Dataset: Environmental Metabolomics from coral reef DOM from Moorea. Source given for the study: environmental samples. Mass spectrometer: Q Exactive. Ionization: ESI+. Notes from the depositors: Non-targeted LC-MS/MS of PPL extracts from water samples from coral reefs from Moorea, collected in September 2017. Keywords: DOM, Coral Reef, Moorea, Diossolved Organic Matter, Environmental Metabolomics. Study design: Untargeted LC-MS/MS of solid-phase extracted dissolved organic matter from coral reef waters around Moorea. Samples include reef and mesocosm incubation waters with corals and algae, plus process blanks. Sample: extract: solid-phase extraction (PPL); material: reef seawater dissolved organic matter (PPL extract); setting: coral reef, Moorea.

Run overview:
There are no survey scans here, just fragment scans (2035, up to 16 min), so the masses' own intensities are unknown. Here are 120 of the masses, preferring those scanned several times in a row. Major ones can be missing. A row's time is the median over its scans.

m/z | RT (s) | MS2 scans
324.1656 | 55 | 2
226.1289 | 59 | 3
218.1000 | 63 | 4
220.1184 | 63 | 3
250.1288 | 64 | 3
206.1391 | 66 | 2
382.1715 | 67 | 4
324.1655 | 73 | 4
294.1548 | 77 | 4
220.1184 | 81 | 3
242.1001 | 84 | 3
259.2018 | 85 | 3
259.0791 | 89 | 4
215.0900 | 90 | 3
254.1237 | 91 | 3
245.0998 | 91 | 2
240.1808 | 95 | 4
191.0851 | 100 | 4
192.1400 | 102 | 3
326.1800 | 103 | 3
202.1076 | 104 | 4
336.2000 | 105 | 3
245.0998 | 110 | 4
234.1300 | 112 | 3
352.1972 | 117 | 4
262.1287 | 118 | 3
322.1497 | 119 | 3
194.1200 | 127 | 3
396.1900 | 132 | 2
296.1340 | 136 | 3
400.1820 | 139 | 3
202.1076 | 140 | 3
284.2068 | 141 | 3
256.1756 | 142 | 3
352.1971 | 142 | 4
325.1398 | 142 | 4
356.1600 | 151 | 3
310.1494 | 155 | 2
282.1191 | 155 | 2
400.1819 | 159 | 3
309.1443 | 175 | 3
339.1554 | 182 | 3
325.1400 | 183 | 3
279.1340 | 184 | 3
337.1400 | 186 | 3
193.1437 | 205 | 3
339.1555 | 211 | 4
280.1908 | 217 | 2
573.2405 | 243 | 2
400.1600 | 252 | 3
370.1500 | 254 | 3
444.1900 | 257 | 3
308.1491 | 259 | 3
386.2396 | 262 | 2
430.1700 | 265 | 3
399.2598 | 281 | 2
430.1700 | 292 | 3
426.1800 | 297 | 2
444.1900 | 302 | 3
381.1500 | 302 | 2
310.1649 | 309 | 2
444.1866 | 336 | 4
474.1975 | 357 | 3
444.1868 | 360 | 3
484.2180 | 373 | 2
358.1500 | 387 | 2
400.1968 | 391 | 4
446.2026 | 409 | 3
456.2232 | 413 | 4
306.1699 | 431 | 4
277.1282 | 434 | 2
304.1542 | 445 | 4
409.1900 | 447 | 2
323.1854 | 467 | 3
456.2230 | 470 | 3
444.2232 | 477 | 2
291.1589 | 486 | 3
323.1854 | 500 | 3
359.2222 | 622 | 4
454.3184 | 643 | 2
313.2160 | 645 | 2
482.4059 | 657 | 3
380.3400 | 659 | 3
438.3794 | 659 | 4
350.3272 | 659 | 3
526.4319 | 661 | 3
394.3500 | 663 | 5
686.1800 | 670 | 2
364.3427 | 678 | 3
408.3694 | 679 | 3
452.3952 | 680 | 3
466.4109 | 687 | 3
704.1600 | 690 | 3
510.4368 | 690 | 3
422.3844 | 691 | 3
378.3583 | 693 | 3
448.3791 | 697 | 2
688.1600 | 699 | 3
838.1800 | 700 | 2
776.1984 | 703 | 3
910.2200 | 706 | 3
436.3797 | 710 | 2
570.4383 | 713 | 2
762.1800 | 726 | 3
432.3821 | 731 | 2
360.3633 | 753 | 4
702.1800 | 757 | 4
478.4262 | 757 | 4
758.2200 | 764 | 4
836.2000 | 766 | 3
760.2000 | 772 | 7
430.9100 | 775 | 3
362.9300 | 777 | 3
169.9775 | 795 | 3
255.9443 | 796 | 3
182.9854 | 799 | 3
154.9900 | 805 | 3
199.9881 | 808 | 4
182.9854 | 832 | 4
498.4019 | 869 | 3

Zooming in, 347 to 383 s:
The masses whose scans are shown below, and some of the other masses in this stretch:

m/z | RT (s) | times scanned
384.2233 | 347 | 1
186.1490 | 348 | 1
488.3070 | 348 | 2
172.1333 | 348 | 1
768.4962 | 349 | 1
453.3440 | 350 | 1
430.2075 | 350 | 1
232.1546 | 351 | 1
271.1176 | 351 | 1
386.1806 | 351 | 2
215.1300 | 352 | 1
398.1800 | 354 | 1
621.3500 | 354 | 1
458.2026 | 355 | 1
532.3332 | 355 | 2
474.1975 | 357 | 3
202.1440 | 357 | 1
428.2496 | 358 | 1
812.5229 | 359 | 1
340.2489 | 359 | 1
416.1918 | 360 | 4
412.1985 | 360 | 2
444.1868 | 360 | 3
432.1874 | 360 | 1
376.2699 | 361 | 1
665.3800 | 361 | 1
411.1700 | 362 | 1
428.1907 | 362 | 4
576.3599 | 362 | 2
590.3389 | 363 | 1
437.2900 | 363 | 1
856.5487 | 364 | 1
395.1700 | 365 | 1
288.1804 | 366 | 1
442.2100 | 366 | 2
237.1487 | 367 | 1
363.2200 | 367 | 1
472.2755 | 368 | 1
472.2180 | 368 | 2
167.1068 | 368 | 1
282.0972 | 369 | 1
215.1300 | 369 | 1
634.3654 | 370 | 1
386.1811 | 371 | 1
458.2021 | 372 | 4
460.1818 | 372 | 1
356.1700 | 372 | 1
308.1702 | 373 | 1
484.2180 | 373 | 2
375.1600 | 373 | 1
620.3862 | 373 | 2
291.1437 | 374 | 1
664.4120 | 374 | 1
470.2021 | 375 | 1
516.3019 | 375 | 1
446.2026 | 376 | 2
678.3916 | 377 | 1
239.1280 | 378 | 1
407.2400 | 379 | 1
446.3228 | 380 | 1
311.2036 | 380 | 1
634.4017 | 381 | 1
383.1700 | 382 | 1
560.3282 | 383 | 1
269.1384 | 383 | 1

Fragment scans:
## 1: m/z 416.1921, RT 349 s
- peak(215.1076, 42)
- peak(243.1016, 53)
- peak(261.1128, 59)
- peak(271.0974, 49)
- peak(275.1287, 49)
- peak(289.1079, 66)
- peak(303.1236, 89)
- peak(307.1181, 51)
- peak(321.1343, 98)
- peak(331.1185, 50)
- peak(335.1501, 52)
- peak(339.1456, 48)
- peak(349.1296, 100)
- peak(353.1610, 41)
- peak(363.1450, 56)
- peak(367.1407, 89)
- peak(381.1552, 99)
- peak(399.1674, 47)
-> C19H30NO9+; most likely C19H26O9 as [M+NH4]+. No structure assigned.
Peak assignments:
  m/z 215.1076 C14H15O2+
  m/z 271.0974 C16H15O4+
  m/z 275.1287 C16H19O4+
  m/z 289.1079 C16H17O5+
  m/z 303.1236 C17H19O5+
  m/z 307.1181 C16H19O6+
  m/z 321.1343 C17H21O6+
  m/z 331.1185 C18H19O6+
  m/z 335.1501 C18H23O6+
  m/z 349.1296 C18H21O7+
  m/z 353.1610 C18H25O7+ (loss of CH5NO2)
  m/z 363.1450 C19H23O7+ (loss of 2 H2O + NH3)
  m/z 381.1552 C19H25O8+ (loss of H2O + NH3)

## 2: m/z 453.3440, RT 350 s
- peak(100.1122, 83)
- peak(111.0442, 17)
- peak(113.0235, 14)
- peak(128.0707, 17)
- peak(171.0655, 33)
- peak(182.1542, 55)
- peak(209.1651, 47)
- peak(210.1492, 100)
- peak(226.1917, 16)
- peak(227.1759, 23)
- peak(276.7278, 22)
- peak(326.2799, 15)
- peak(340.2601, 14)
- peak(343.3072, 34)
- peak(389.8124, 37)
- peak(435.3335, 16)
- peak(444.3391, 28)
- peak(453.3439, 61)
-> Composition C24H45N4O4+; not identified further. Likely class: Lactams.
Peak assignments:
  m/z 100.1122 C6H14N+
  m/z 111.0442 C6H7O2+
  m/z 113.0235 C5H5O3+
  m/z 128.0707 C6H10NO2+
  m/z 171.0655 C8H11O4+
  m/z 182.1542 C11H20NO+
  m/z 209.1651 C12H21N2O+
  m/z 210.1492 C12H20NO2+
  m/z 226.1917 C12H24N3O+
  m/z 227.1759 C12H23N2O2+
  m/z 326.2799 C18H36N3O2+ (loss of C6H9NO2)
  m/z 340.2601 C18H34N3O3+ (loss of C6H11NO)
  m/z 343.3072 C18H39N4O2+ (loss of C6H6O2)
  m/z 435.3335 C24H43N4O3+ (loss of H2O)
  m/z 453.3439 C24H45N4O4+ precursor

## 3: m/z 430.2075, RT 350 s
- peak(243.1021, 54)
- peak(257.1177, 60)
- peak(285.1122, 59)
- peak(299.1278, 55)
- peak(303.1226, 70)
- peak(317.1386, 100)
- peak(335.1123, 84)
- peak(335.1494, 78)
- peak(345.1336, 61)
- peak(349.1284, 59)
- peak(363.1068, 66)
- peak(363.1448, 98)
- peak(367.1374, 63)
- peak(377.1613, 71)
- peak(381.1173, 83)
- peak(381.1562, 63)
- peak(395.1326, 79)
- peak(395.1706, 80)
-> C20H32NO9+; most likely C20H28O9 as [M+NH4]+. No structure assigned.
Peak assignments:
  m/z 285.1122 C17H17O4+
  m/z 299.1278 C18H19O4+
  m/z 303.1226 C17H19O5+
  m/z 317.1386 C18H21O5+
  m/z 335.1123 C17H19O7+
  m/z 335.1494 C18H23O6+
  m/z 345.1336 C19H21O6+
  m/z 349.1284 C18H21O7+
  m/z 363.1448 C19H23O7+
  m/z 381.1562 C19H25O8+
  m/z 395.1706 C20H27O8+ (loss of H2O + NH3)

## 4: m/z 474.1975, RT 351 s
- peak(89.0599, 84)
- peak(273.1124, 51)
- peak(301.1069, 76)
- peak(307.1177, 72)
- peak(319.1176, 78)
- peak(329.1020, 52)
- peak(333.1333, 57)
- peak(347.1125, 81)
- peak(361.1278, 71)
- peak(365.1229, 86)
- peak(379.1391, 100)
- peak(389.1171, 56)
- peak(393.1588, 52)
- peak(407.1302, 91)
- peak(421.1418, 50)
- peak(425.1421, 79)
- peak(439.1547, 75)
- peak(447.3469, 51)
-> Composition C21H32NO11+; not identified further.
Peak assignments:
  m/z 89.0599 C4H9O2+
  m/z 307.1177 C16H19O6+ (loss of C5H13NO5)
  m/z 329.1020 C18H17O6+
  m/z 333.1333 C18H21O6+
  m/z 347.1125 C18H19O7+
  m/z 361.1278 C19H21O7+
  m/z 365.1229 C18H21O8+
  m/z 379.1391 C19H23O8+

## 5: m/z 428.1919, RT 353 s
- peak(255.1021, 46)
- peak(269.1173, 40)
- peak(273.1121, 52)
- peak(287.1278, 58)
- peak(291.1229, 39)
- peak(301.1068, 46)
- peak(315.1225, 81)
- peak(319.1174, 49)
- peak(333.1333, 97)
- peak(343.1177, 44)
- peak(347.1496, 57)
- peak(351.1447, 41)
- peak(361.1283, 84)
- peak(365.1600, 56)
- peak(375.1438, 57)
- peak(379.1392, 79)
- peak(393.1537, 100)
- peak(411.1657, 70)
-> C20H30NO9+; most likely C20H26O9 as [M+NH4]+. No structure assigned.
Peak assignments:
  m/z 269.1173 C17H17O3+
  m/z 287.1278 C17H19O4+
  m/z 291.1229 C16H19O5+ (loss of C4H11NO4)
  m/z 301.1068 C17H17O5+
  m/z 315.1225 C18H19O5+
  m/z 319.1174 C17H19O6+
  m/z 333.1333 C18H21O6+
  m/z 343.1177 C19H19O6+
  m/z 347.1496 C19H23O6+
  m/z 351.1447 C18H23O7+ (loss of C2H7NO2)
  m/z 361.1283 C19H21O7+
  m/z 365.1600 C19H25O7+ (loss of CH5NO2)
  m/z 375.1438 C20H23O7+ (loss of 2 H2O + NH3)
  m/z 379.1392 C19H23O8+
  m/z 393.1537 C20H25O8+ (loss of H2O + NH3)
  m/z 411.1657 C20H27O9+ (loss of NH3)

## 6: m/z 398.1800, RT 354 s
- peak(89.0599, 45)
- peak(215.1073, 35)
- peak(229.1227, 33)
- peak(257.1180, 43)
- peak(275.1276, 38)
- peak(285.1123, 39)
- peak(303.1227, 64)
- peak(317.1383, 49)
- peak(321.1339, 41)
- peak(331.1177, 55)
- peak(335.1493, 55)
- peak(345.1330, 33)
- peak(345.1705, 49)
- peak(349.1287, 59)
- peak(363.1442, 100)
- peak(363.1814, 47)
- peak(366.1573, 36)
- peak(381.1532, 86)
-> C19H28NO8+; most likely C19H24O8 as [M+NH4]+. No structure assigned.
Peak assignments:
  m/z 89.0599 C4H9O2+
  m/z 215.1073 C14H15O2+ (loss of C5H13NO6)
  m/z 229.1227 C15H17O2+ (loss of C4H11NO6)
  m/z 257.1180 C16H17O3+
  m/z 275.1276 C16H19O4+ (loss of C3H9NO4)
  m/z 285.1123 C17H17O4+
  m/z 303.1227 C17H19O5+
  m/z 317.1383 C18H21O5+
  m/z 321.1339 C17H21O6+ (loss of C2H7NO2)
  m/z 331.1177 C18H19O6+
  m/z 335.1493 C18H23O6+ (loss of CH5NO2)
  m/z 345.1330 C19H21O6+ (loss of 2 H2O + NH3)
  m/z 349.1287 C18H21O7+
  m/z 363.1442 C19H23O7+ (loss of H2O + NH3)

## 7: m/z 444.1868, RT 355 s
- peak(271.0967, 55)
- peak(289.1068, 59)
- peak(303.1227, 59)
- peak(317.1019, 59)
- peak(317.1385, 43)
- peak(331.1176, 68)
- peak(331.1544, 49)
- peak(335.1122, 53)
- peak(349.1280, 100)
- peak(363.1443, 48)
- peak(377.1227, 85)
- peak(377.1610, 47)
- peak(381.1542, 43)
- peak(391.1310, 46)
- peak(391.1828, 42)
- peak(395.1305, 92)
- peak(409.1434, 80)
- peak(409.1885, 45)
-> Composition C20H30NO10+; not identified further.
Peak assignments:
  m/z 303.1227 C17H19O5+
  m/z 317.1019 C17H17O6+
  m/z 317.1385 C18H21O5+
  m/z 331.1176 C18H19O6+
  m/z 331.1544 C19H23O5+
  m/z 335.1122 C17H19O7+
  m/z 349.1280 C18H21O7+
  m/z 363.1443 C19H23O7+
  m/z 377.1227 C19H21O8+
  m/z 381.1542 C19H25O8+ (loss of CH5NO2)
  m/z 391.1828 C17H29NO9+•

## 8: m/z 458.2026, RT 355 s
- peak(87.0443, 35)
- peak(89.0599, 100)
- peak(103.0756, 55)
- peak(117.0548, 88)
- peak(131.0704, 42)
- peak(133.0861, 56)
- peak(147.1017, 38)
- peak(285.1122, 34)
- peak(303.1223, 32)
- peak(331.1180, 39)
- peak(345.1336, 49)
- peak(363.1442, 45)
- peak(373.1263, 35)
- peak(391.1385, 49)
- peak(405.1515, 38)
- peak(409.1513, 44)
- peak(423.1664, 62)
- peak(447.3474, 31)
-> C21H32NO10+; most likely C21H28O10 as [M+NH4]+. No structure assigned.
Peak assignments:
  m/z 87.0443 C4H7O2+
  m/z 89.0599 C4H9O2+
  m/z 103.0756 C5H11O2+
  m/z 117.0548 C5H9O3+
  m/z 131.0704 C6H11O3+
  m/z 133.0861 C6H13O3+
  m/z 147.1017 C7H15O3+
  m/z 331.1180 C18H19O6+
  m/z 345.1336 C19H21O6+
  m/z 363.1442 C19H23O7+
  m/z 391.1385 C20H23O8+
  m/z 423.1664 C21H27O9+ (loss of H2O + NH3)

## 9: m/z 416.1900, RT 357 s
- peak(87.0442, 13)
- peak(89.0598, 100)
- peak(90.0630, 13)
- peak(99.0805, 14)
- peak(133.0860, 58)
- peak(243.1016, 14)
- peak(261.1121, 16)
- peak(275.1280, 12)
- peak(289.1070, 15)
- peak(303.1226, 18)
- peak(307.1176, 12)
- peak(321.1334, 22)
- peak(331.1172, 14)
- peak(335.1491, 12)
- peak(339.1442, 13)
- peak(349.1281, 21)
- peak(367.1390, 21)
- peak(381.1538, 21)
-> C19H30NO9+; most likely C19H26O9 as [M+NH4]+. No structure assigned.
Peak assignments:
  m/z 87.0442 C4H7O2+
  m/z 89.0598 C4H9O2+
  m/z 99.0805 C6H11O+
  m/z 133.0860 C6H13O3+
  m/z 275.1280 C16H19O4+
  m/z 289.1070 C16H17O5+
  m/z 303.1226 C17H19O5+
  m/z 307.1176 C16H19O6+
  m/z 321.1334 C17H21O6+
  m/z 331.1172 C18H19O6+
  m/z 335.1491 C18H23O6+
  m/z 339.1442 C17H23O7+ (loss of C2H7NO2)
  m/z 349.1281 C18H21O7+
  m/z 367.1390 C18H23O8+
  m/z 381.1538 C19H25O8+ (loss of H2O + NH3)

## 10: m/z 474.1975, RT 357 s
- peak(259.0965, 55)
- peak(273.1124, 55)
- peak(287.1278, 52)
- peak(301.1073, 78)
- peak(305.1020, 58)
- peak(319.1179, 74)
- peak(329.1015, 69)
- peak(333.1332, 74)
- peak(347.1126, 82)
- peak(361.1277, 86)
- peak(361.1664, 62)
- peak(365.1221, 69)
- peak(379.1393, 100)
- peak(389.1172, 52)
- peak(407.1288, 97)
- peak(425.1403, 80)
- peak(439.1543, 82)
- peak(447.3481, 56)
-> Composition C21H32NO11+; not identified further.
Peak assignments:
  m/z 259.0965 C15H15O4+
  m/z 329.1015 C18H17O6+
  m/z 333.1332 C18H21O6+
  m/z 347.1126 C18H19O7+
  m/z 361.1277 C19H21O7+
  m/z 379.1393 C19H23O8+

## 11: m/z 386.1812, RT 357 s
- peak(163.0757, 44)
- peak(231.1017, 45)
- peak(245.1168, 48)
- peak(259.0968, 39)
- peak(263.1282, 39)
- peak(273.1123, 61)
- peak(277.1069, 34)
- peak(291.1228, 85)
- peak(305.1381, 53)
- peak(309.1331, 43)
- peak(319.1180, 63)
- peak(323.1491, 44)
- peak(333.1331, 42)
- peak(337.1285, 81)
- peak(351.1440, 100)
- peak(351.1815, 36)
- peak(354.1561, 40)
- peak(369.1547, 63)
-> Composition C18H28NO8+; not identified further.
Peak assignments:
  m/z 163.0757 C10H11O2+
  m/z 245.1168 C15H17O3+
  m/z 259.0968 C15H15O4+
  m/z 263.1282 C15H19O4+ (loss of C3H9NO4)
  m/z 273.1123 C16H17O4+
  m/z 277.1069 C15H17O5+
  m/z 291.1228 C16H19O5+
  m/z 305.1381 C17H21O5+
  m/z 309.1331 C16H21O6+ (loss of C2H7NO2)
  m/z 319.1180 C17H19O6+
  m/z 323.1491 C17H23O6+ (loss of CH5NO2)
  m/z 333.1331 C18H21O6+ (loss of 2 H2O + NH3)
  m/z 337.1285 C17H21O7+
  m/z 351.1440 C18H23O7+ (loss of H2O + NH3)
  m/z 354.1561 C17H24NO7+ (loss of CH4O)
  m/z 369.1547 C18H25O8+ (loss of NH3)

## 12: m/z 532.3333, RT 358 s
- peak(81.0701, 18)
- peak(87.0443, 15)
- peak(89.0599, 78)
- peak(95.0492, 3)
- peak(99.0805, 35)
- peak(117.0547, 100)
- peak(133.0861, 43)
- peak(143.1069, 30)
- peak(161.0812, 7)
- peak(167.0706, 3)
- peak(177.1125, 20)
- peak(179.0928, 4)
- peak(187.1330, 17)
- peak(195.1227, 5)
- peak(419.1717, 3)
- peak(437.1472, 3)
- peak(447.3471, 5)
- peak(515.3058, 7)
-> C23H50NO12+; most likely C23H46O12 as [M+NH4]+. No structure assigned.
Peak assignments:
  m/z 81.0701 C6H9+
  m/z 87.0443 C4H7O2+
  m/z 89.0599 C4H9O2+
  m/z 99.0805 C6H11O+
  m/z 117.0547 C5H9O3+
  m/z 133.0861 C6H13O3+
  m/z 143.1069 C8H15O2+
  m/z 161.0812 C7H13O4+
  m/z 177.1125 C8H17O4+
  m/z 187.1330 C10H19O3+
  m/z 195.1227 C8H19O5+
  m/z 515.3058 C23H47O12+ (loss of NH3)

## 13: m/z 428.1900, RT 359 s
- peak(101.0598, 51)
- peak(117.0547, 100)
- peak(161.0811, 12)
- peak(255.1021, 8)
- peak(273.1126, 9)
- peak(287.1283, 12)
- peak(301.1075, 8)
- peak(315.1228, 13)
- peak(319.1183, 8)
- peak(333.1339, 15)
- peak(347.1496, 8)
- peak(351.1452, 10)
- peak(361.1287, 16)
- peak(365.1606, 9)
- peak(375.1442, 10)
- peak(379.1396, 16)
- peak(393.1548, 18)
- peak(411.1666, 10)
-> C20H30NO9+; most likely C20H26O9 as [M+NH4]+. No structure assigned.
Peak assignments:
  m/z 101.0598 C5H9O2+
  m/z 117.0547 C5H9O3+
  m/z 161.0811 C7H13O4+
  m/z 287.1283 C17H19O4+
  m/z 301.1075 C17H17O5+
  m/z 315.1228 C18H19O5+
  m/z 319.1183 C17H19O6+
  m/z 333.1339 C18H21O6+
  m/z 347.1496 C19H23O6+
  m/z 351.1452 C18H23O7+ (loss of C2H7NO2)
  m/z 361.1287 C19H21O7+
  m/z 365.1606 C19H25O7+ (loss of CH5NO2)
  m/z 375.1442 C20H23O7+ (loss of 2 H2O + NH3)
  m/z 379.1396 C19H23O8+
  m/z 393.1548 C20H25O8+ (loss of H2O + NH3)
  m/z 411.1666 C20H27O9+ (loss of NH3)

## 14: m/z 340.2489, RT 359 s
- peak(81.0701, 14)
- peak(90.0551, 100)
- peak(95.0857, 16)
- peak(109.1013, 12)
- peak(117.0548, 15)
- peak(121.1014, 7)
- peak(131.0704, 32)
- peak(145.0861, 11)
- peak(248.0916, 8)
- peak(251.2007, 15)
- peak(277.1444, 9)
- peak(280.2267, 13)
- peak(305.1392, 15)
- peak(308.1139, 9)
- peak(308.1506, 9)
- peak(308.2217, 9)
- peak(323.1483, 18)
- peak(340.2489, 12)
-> Composition C19H34NO4+; not identified further.
Peak assignments:
  m/z 81.0701 C6H9+
  m/z 90.0551 C3H8NO2+
  m/z 95.0857 C7H11+
  m/z 109.1013 C8H13+
  m/z 117.0548 C5H9O3+
  m/z 121.1014 C9H13+
  m/z 131.0704 C6H11O3+
  m/z 145.0861 C7H13O3+ (loss of C12H21NO)
  m/z 251.2007 C16H27O2+ (loss of C3H7NO2)
  m/z 280.2267 C17H30NO2+ (loss of C2H4O2)
  m/z 308.2217 C18H30NO3+ (loss of CH4O)
  m/z 340.2489 C19H34NO4+ precursor

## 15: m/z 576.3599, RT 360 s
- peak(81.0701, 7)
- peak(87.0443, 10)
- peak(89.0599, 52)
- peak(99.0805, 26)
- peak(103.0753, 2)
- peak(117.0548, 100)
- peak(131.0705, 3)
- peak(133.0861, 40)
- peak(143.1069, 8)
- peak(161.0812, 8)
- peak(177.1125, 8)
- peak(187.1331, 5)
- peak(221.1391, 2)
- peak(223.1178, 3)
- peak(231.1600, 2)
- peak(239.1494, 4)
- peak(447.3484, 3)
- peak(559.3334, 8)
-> C25H54NO13+; most likely C25H50O13 as [M+NH4]+. No structure assigned.
Peak assignments:
  m/z 81.0701 C6H9+
  m/z 87.0443 C4H7O2+
  m/z 89.0599 C4H9O2+
  m/z 99.0805 C6H11O+
  m/z 117.0548 C5H9O3+
  m/z 133.0861 C6H13O3+
  m/z 143.1069 C8H15O2+
  m/z 161.0812 C7H13O4+
  m/z 177.1125 C8H17O4+
  m/z 187.1331 C10H19O3+
  m/z 239.1494 C10H23O6+
  m/z 559.3334 C25H51O13+ (loss of NH3)

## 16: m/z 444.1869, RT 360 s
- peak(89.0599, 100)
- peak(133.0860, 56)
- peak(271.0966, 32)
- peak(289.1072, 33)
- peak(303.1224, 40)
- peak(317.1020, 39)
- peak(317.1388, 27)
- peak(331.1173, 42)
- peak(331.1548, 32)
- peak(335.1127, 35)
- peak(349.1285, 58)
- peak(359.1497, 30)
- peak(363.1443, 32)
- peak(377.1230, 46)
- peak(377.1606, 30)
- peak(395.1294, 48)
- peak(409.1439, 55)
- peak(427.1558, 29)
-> C20H30NO10+; most likely C20H26O10 as [M+NH4]+. No structure assigned.
Peak assignments:
  m/z 89.0599 C4H9O2+
  m/z 133.0860 C6H13O3+
  m/z 303.1224 C17H19O5+
  m/z 317.1020 C17H17O6+
  m/z 317.1388 C18H21O5+
  m/z 331.1173 C18H19O6+
  m/z 331.1548 C19H23O5+
  m/z 335.1127 C17H19O7+
  m/z 349.1285 C18H21O7+
  m/z 363.1443 C19H23O7+
  m/z 377.1230 C19H21O8+

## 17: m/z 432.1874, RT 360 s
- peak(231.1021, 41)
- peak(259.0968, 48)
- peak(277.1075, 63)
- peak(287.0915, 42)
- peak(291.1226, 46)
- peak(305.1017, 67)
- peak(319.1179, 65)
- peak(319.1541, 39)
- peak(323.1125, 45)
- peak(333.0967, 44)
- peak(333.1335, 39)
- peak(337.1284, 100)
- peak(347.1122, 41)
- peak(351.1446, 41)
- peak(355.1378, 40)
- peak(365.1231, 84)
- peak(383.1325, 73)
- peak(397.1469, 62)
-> C19H30NO10+; most likely C19H26O10 as [M+NH4]+. No structure assigned.
Peak assignments:
  m/z 231.1021 C14H15O3+
  m/z 287.0915 C16H15O5+
  m/z 291.1226 C16H19O5+
  m/z 305.1017 C16H17O6+
  m/z 319.1179 C17H19O6+
  m/z 319.1541 C18H23O5+
  m/z 323.1125 C16H19O7+
  m/z 333.0967 C17H17O7+
  m/z 333.1335 C18H21O6+
  m/z 337.1284 C17H21O7+
  m/z 347.1122 C18H19O7+
  m/z 351.1446 C18H23O7+
  m/z 365.1231 C18H21O8+

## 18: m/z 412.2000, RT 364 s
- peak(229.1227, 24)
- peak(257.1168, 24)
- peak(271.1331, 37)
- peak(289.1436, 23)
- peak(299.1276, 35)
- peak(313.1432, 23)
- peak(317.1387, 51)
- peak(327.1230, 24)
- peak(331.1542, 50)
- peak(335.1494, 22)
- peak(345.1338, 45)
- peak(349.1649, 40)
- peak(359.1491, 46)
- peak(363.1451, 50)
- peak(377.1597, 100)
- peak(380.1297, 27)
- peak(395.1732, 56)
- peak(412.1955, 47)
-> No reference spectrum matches. Formula: undetermined. Neutral losses: NH3 to 395.1732.

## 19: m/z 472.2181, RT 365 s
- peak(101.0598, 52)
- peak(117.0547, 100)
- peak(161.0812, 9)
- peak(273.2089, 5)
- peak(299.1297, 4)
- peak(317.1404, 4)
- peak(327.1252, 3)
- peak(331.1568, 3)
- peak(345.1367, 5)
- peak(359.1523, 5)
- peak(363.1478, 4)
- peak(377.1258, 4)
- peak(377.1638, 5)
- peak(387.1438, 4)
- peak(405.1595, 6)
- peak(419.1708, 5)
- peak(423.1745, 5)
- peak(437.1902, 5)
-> C22H34NO10+; most likely C22H30O10 as [M+NH4]+. No structure assigned. This scan alone may not settle the call.
Peak assignments:
  m/z 101.0598 C5H9O2+
  m/z 117.0547 C5H9O3+
  m/z 161.0812 C7H13O4+
  m/z 419.1708 C22H27O8+ (loss of 2 H2O + NH3)

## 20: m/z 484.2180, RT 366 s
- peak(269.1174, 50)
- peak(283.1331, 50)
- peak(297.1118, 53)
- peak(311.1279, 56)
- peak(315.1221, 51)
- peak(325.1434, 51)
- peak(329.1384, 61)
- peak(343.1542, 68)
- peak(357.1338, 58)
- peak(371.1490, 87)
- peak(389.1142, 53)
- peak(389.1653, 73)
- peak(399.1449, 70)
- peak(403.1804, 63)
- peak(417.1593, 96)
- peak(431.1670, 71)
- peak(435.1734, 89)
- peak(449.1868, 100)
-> C23H34NO10+; most likely C23H30O10 as [M+NH4]+. No structure assigned.

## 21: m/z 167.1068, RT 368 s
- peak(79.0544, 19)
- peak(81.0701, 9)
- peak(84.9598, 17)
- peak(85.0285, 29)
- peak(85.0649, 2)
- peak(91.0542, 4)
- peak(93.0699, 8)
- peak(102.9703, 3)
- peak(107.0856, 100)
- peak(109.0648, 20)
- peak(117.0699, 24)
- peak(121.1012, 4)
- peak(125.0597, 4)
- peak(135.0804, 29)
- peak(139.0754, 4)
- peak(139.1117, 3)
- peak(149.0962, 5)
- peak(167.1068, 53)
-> Composition C10H15O2+; not identified further.
Peak assignments:
  m/z 79.0544 C6H7+ (loss of C4H8O2)
  m/z 81.0701 C6H9+ (loss of C4H6O2)
  m/z 85.0285 C4H5O2+ (loss of C6H10)
  m/z 93.0699 C7H9+ (loss of C3H6O2)
  m/z 107.0856 C8H11+ (loss of C2H4O2)
  m/z 109.0648 C7H9O+ (loss of C3H6O)
  m/z 117.0699 C9H9+
  m/z 121.1012 C9H13+ (loss of CH2O2)
  m/z 135.0804 C9H11O+ (loss of CH4O)
  m/z 139.0754 C8H11O2+ (loss of C2H4)
  m/z 149.0962 C10H13O+ (loss of H2O)
  m/z 167.1068 C10H15O2+ precursor

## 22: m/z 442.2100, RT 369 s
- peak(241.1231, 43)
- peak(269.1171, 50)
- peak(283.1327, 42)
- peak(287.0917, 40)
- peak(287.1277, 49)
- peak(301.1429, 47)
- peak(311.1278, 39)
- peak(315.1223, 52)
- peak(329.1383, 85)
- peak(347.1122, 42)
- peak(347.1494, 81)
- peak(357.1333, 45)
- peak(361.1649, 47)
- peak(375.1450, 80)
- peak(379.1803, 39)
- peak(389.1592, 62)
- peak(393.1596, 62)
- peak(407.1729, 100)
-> C21H32NO9+; most likely C21H28O9 as [M+NH4]+. No structure assigned.
Peak assignments:
  m/z 241.1231 C16H17O2+
  m/z 283.1327 C18H19O3+
  m/z 301.1429 C18H21O4+
  m/z 311.1278 C19H19O4+
  m/z 315.1223 C18H19O5+
  m/z 329.1383 C19H21O5+
  m/z 347.1122 C18H19O7+
  m/z 347.1494 C19H23O6+
  m/z 357.1333 C20H21O6+
  m/z 361.1649 C20H25O6+
  m/z 375.1450 C20H23O7+
  m/z 389.1592 C21H25O7+ (loss of 2 H2O + NH3)

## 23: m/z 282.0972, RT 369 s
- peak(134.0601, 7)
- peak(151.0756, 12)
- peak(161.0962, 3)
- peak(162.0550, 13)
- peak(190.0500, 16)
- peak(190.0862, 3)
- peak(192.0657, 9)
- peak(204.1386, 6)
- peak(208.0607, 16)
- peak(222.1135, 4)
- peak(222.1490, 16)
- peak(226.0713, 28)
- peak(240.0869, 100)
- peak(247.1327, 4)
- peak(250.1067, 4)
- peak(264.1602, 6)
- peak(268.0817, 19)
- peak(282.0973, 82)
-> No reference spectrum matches. Tentative formulas, best first: C13H16NO6+, score 0.68. The first would be C13H15NO6 as [M+H]+. Assuming C13H16NO6+: assigned product ions: 268.0817 C12H14NO6+, 240.0869 C11H14NO5+, 226.0713 C10H12NO5+, 208.0607 C10H10NO4+, 192.0657 C10H10NO3+, 190.0500 C10H8NO3+, 162.0550 C9H8NO2+, 151.0756 C9H11O2+, 134.0601 C8H8NO+. Neutral losses: C2H2O to 240.0869.

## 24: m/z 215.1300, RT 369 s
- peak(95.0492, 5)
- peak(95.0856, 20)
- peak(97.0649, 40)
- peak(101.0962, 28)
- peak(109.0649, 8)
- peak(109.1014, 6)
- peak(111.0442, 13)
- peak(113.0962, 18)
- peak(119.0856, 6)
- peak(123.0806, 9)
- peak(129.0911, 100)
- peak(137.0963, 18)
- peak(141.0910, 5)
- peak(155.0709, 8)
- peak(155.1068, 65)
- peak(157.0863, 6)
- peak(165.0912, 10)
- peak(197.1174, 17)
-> C11H19O4+; most likely C11H18O4 as [M+H]+. No structure assigned.
Peak assignments:
  m/z 95.0492 C6H7O+ (loss of C5H12O3)
  m/z 95.0856 C7H11+ (loss of C4H8O4)
  m/z 97.0649 C6H9O+ (loss of C5H10O3)
  m/z 101.0962 C6H13O+ (loss of C5H6O3)
  m/z 109.0649 C7H9O+ (loss of C4H10O3)
  m/z 109.1014 C8H13+ (loss of C3H6O4)
  m/z 111.0442 C6H7O2+ (loss of C5H12O2)
  m/z 113.0962 C7H13O+ (loss of C4H6O3)
  m/z 119.0856 C9H11+
  m/z 123.0806 C8H11O+ (loss of C3H8O3)
  m/z 129.0911 C7H13O2+ (loss of C4H6O2)
  m/z 137.0963 C9H13O+ (loss of C2H6O3)
  m/z 141.0910 C8H13O2+ (loss of C3H6O2)
  m/z 155.0709 C8H11O3+ (loss of C3H8O)
  m/z 155.1068 C9H15O2+ (loss of C2H4O2)
  m/z 157.0863 C8H13O3+ (loss of C3H6O)
  m/z 165.0912 C10H13O2+
  m/z 197.1174 C11H17O3+ (loss of H2O)

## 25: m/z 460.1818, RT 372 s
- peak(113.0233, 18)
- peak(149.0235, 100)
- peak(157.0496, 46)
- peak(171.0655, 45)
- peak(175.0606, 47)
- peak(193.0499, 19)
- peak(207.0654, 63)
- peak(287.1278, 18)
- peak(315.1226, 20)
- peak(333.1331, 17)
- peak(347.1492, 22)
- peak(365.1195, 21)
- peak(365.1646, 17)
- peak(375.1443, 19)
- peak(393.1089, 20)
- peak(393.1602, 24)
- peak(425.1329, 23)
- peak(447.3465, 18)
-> Ion formula probably C20H30NO11+. This spectrum alone may not be enough to confirm it.
Peak assignments:
  m/z 113.0233 C5H5O3+
  m/z 149.0235 C8H5O3+
  m/z 157.0496 C7H9O4+
  m/z 171.0655 C8H11O4+
  m/z 175.0606 C7H11O5+
  m/z 193.0499 C10H9O4+
  m/z 207.0654 C11H11O4+
  m/z 287.1278 C17H19O4+
  m/z 315.1226 C18H19O5+
  m/z 333.1331 C18H21O6+
  m/z 347.1492 C19H23O6+

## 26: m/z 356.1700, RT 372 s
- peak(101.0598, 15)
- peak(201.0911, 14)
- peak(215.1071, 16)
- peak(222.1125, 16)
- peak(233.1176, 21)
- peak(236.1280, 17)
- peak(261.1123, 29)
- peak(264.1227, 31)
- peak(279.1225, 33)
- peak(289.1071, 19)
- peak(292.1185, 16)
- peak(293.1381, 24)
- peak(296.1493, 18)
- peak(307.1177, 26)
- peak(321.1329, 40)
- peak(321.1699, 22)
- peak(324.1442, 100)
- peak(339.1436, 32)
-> Composition C17H26NO7+; not identified further.
Peak assignments:
  m/z 101.0598 C5H9O2+
  m/z 215.1071 C14H15O2+
  m/z 222.1125 C12H16NO3+ (loss of C5H10O4)
  m/z 233.1176 C14H17O3+ (loss of C3H9NO4)
  m/z 236.1280 C13H18NO3+ (loss of C4H8O4)
  m/z 261.1123 C15H17O4+
  m/z 264.1227 C14H18NO4+ (loss of C3H8O3)
  m/z 279.1225 C15H19O5+ (loss of C2H7NO2)
  m/z 289.1071 C16H17O5+
  m/z 292.1185 C15H18NO5+
  m/z 293.1381 C16H21O5+ (loss of CH5NO2)
  m/z 296.1493 C15H22NO5+ (loss of C2H4O2)
  m/z 307.1177 C16H19O6+
  m/z 321.1329 C17H21O6+ (loss of H2O + NH3)
  m/z 324.1442 C16H22NO6+ (loss of CH4O)
  m/z 339.1436 C17H23O7+ (loss of NH3)

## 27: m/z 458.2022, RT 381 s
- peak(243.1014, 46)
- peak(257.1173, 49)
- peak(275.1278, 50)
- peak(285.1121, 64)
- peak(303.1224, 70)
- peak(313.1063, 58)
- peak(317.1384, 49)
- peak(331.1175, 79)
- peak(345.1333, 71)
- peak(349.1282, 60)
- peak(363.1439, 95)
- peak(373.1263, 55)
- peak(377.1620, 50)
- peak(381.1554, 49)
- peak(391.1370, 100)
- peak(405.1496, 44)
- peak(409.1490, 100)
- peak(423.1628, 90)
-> C21H32NO10+; most likely C21H28O10 as [M+NH4]+. No structure assigned.
Peak assignments:
  m/z 243.1014 C15H15O3+
  m/z 275.1278 C16H19O4+ (loss of C5H13NO6)
  m/z 313.1063 C18H17O5+
  m/z 317.1384 C18H21O5+
  m/z 331.1175 C18H19O6+
  m/z 345.1333 C19H21O6+
  m/z 349.1282 C18H21O7+
  m/z 363.1439 C19H23O7+
  m/z 381.1554 C19H25O8+ (loss of C2H7NO2)
  m/z 409.1490 C20H25O9+

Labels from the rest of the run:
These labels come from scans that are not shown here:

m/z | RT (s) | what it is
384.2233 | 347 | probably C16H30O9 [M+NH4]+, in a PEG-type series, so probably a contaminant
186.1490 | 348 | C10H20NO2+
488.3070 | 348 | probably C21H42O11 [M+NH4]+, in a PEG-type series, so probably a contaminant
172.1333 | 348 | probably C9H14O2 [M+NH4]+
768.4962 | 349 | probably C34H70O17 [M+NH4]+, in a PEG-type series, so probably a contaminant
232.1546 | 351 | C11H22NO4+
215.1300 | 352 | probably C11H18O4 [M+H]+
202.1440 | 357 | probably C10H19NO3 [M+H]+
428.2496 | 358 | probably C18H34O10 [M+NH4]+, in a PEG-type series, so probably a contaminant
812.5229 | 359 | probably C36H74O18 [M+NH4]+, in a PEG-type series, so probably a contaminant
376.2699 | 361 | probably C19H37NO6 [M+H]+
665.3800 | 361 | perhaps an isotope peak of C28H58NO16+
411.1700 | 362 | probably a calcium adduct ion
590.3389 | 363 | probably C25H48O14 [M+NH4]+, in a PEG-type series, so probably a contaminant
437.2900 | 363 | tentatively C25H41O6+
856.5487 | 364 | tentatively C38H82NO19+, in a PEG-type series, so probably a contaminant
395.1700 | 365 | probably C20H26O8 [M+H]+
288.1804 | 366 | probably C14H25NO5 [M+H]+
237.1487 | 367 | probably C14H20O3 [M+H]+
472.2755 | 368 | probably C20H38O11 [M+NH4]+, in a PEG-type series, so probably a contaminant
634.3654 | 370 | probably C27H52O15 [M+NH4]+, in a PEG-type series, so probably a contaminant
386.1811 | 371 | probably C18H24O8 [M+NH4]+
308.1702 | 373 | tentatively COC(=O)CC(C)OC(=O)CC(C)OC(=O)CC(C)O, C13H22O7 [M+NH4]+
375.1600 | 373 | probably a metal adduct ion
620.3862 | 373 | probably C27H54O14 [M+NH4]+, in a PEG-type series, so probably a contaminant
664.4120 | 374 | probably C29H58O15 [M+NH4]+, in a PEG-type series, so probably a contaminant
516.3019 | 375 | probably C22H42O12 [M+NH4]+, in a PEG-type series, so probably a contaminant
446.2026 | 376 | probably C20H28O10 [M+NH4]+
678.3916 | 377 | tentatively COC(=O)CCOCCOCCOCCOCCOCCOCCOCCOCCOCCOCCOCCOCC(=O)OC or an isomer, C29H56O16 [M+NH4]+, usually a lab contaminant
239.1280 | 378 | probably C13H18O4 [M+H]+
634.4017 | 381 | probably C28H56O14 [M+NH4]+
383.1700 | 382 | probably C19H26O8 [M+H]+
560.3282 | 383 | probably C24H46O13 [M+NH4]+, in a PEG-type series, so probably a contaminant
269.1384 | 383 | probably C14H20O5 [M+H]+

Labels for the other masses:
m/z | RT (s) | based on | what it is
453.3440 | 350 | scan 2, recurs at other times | C24H45N4O4+ (perhaps background, or a peak's tail)
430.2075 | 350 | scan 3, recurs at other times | probably C20H28O9 [M+NH4]+ (perhaps background, or a peak's tail)
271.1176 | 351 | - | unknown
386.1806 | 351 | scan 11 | C18H28NO8+
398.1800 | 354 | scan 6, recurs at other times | probably C19H24O8 [M+NH4]+ (perhaps background, or a peak's tail)
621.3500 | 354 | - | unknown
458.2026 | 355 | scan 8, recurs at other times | probably C21H28O10 [M+NH4]+ (perhaps background, or a peak's tail)
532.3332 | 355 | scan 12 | probably C23H46O12 [M+NH4]+, in a PEG-type series, so probably a contaminant
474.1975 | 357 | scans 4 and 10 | C21H32NO11+
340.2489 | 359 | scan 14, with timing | probably [M+H-2H2O]+ of the molecule that gives 376.2699 (C19H37NO6)
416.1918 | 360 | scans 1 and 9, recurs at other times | probably C19H26O9 [M+NH4]+ (perhaps background, or a peak's tail)
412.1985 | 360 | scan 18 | unknown
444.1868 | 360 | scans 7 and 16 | probably C20H26O10 [M+NH4]+
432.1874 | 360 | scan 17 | probably C19H26O10 [M+NH4]+
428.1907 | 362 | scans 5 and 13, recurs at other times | probably C20H26O9 [M+NH4]+ (perhaps background, or a peak's tail)
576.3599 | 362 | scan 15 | probably C25H50O13 [M+NH4]+, in a PEG-type series, so probably a contaminant
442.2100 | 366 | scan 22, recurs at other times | probably C21H28O9 [M+NH4]+ (perhaps background, or a peak's tail)
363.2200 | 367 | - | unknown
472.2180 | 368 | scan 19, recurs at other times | probably C22H30O10 [M+NH4]+ (perhaps background, or a peak's tail)
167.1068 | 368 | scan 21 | C10H15O2+
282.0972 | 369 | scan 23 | unknown
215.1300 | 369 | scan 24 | probably C11H18O4 [M+H]+
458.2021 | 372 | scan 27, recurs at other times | probably C21H28O10 [M+NH4]+ (perhaps background, or a peak's tail)
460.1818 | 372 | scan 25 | tentatively C20H30NO11+
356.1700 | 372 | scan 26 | C17H26NO7+
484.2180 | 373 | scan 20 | probably C23H30O10 [M+NH4]+
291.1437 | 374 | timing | probably [M+H]+ of the molecule that gives 308.1702 (tentatively COC(=O)CC(C)OC(=O)CC(C)OC(=O)CC(C)O)
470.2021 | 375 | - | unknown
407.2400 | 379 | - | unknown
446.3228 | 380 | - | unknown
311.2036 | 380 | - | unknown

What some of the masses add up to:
- At 361 s, 2 masses probably come from one molecule, C19H37NO6: 376.2699 [M+H]+ and 340.2489 [M+H-2H2O]+.
- At 373 s, 2 masses probably come from one molecule, tentatively COC(=O)CC(C)OC(=O)CC(C)OC(=O)CC(C)O (C13H22O7): 308.1702 [M+NH4]+ and 291.1437 [M+H]+.